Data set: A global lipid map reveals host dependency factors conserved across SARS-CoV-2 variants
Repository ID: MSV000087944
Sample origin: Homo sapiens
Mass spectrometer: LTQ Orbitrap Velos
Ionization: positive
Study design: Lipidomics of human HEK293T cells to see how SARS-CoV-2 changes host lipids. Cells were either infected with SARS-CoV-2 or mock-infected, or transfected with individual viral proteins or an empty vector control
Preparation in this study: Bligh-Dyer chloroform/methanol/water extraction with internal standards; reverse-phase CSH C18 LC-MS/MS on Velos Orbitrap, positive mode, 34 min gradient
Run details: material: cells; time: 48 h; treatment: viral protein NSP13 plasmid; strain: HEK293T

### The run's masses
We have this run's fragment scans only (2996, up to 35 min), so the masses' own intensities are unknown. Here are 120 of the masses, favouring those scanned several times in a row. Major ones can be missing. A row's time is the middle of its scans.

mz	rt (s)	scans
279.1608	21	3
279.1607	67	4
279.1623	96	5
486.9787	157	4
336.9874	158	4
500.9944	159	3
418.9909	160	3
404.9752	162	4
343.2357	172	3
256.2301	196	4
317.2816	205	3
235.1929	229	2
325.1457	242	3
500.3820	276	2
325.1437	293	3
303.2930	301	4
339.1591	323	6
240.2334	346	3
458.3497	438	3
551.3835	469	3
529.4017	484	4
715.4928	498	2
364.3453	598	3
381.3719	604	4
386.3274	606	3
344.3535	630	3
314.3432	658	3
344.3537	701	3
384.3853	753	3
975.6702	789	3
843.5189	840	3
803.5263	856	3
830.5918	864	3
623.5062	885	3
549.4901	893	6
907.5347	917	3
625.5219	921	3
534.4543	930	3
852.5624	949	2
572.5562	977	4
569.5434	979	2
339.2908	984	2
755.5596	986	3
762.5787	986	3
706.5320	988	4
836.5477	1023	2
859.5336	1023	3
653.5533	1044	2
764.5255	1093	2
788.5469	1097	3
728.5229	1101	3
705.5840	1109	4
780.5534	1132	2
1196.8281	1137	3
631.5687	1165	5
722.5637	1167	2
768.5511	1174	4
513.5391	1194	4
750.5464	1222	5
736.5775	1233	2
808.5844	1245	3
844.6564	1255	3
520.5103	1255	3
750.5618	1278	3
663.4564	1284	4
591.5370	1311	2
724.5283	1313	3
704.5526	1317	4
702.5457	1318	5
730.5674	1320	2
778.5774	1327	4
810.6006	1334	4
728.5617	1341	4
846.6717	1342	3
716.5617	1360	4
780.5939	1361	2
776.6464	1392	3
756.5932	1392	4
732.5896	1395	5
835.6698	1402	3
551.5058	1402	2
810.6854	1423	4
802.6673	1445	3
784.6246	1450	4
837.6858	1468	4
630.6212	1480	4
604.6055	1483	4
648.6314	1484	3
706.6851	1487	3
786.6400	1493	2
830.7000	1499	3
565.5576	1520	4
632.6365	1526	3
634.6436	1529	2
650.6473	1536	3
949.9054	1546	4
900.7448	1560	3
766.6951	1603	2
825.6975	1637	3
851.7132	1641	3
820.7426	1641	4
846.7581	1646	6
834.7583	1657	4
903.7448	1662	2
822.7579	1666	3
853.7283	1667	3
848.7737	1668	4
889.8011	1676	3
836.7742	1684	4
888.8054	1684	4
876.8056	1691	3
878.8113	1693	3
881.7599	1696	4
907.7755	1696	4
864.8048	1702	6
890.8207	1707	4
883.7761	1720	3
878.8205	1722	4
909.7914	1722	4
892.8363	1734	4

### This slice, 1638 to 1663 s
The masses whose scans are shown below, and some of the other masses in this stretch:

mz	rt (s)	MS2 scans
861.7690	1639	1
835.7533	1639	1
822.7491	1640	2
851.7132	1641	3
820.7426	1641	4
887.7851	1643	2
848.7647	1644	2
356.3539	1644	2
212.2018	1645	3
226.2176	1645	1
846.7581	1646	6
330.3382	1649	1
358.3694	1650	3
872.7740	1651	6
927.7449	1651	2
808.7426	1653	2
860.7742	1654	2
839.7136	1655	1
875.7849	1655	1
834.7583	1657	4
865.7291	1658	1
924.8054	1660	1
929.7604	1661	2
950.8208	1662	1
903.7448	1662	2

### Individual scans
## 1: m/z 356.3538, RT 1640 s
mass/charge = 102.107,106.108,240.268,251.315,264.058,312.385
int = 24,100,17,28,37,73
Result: The ion is C22H46NO2+. Some main peaks are unassigned, so the spectrum may be mixed.

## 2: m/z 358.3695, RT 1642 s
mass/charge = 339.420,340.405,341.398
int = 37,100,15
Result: The ion is C22H48NO2+. Some main peaks are unassigned, so the spectrum may be mixed.

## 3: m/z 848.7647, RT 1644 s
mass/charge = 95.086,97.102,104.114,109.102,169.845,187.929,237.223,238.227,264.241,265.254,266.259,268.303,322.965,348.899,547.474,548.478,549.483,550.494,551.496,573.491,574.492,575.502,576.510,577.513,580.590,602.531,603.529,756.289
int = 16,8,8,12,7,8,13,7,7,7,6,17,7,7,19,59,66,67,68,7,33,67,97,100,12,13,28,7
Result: Tentative composition C53H100NO6+. The selected precursor is its M+2 isotope peak.

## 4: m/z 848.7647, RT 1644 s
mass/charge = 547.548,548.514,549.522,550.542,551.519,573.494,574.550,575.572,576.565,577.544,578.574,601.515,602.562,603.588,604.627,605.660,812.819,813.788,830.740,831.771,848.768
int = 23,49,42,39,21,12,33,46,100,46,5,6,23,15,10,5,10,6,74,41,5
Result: Tentative composition C53H100NO6+. The selected precursor is its M+2 isotope peak.

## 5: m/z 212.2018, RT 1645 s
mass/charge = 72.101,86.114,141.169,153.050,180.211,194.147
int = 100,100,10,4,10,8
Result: Tentative composition C13H26NO+. A better scan would help confirm this. Some main peaks are unassigned, so the spectrum may be mixed.

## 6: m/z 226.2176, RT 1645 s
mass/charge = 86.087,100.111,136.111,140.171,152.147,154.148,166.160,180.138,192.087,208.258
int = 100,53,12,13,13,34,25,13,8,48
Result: Tentative composition C14H28NO+. A better scan would help confirm this. Some main peaks are unassigned, so the spectrum may be mixed.

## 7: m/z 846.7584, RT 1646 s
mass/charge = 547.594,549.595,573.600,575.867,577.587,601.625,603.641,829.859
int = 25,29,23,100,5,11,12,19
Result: Tentative composition C53H100NO6+. Some main peaks are unassigned, so the spectrum may be mixed.

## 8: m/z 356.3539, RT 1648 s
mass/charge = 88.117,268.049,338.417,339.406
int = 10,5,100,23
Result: The ion is C22H46NO2+. Some main peaks are unassigned, so the spectrum may be mixed.

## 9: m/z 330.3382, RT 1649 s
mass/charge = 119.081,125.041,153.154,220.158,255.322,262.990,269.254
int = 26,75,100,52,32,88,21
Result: Tentative composition C20H44NO2+. Some main peaks are unassigned, so the spectrum may be mixed.

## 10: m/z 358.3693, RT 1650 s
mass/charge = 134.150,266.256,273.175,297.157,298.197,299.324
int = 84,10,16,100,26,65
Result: Tentative composition C22H48NO2+. Some main peaks are unassigned, so the spectrum may be mixed.

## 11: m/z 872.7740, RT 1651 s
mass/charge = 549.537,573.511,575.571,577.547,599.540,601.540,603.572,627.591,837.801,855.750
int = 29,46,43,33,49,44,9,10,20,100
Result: The ion is C55H102NO6+.

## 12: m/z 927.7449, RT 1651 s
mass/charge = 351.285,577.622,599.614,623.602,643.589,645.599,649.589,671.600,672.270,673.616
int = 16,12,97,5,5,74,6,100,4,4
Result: Tentative composition C59H100NaO6+.
Peaks:
  643.589 C39H79O6+
  673.616 C44H81O4+

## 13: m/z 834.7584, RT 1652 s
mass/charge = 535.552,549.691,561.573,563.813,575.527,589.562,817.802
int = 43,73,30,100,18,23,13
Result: Tentative composition C52H100NO6+.

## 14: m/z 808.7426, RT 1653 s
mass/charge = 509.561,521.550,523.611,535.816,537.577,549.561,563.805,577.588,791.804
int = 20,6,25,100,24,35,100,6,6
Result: Tentative composition C50H98NO6+. Some main peaks are unassigned, so the spectrum may be mixed.

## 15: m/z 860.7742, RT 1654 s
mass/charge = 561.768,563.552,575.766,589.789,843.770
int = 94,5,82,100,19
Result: Tentative composition C54H102NO6+. A better scan would help confirm this.

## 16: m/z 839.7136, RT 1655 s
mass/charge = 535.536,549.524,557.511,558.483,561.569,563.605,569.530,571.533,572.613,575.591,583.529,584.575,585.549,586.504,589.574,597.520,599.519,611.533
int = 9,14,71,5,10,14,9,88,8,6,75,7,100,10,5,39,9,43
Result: The ion is C52H96NaO6+. This ion alone may not settle the call.

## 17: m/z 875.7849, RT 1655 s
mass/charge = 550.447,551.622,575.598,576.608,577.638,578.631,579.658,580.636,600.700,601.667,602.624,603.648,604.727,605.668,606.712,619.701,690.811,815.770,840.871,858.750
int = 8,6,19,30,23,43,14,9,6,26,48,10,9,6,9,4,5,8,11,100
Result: Tentative composition C54H103N2O6+. A better scan would help confirm this.

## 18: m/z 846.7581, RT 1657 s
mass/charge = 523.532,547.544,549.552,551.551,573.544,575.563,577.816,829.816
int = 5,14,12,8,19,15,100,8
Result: Tentative composition C53H100NO6+. Some main peaks are unassigned, so the spectrum may be mixed.

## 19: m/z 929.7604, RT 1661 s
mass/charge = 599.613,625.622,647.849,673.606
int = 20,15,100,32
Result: The ion is C59H102NaO6+. A better scan would help confirm this.

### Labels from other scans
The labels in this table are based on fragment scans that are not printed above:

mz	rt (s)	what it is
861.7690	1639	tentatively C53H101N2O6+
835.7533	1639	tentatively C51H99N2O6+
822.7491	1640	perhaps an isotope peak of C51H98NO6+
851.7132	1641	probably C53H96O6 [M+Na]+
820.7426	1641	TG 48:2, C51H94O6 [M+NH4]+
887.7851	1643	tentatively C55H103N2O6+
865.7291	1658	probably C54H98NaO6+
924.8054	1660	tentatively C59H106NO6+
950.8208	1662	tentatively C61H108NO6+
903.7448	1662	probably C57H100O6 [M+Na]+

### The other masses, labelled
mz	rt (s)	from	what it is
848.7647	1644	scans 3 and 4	perhaps an isotope peak of C53H100NO6+
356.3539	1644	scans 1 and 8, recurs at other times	probably C22H46NO2+ (the spectrum may be mixed) (perhaps background, or a peak's tail)
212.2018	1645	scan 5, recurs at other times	tentatively C13H26NO+ (the spectrum may be mixed) (perhaps background, or a peak's tail)
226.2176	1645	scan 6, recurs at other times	tentatively C14H28NO+ (the spectrum may be mixed) (perhaps background, or a peak's tail)
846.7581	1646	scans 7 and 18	tentatively C53H100NO6+ (the spectrum may be mixed)
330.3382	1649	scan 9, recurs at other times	tentatively C20H44NO2+ (the spectrum may be mixed) (perhaps background, or a peak's tail)
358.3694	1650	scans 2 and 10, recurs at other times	probably C22H48NO2+ (the spectrum may be mixed) (perhaps background, or a peak's tail)
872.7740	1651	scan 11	probably C55H102NO6+
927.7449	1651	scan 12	tentatively C59H100NaO6+
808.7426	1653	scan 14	tentatively C50H98NO6+ (the spectrum may be mixed)
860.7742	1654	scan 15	tentatively C54H102NO6+
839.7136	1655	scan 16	probably C52H96NaO6+
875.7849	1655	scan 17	tentatively C54H103N2O6+
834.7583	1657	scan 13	tentatively C52H100NO6+
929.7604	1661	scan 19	probably C59H102NaO6+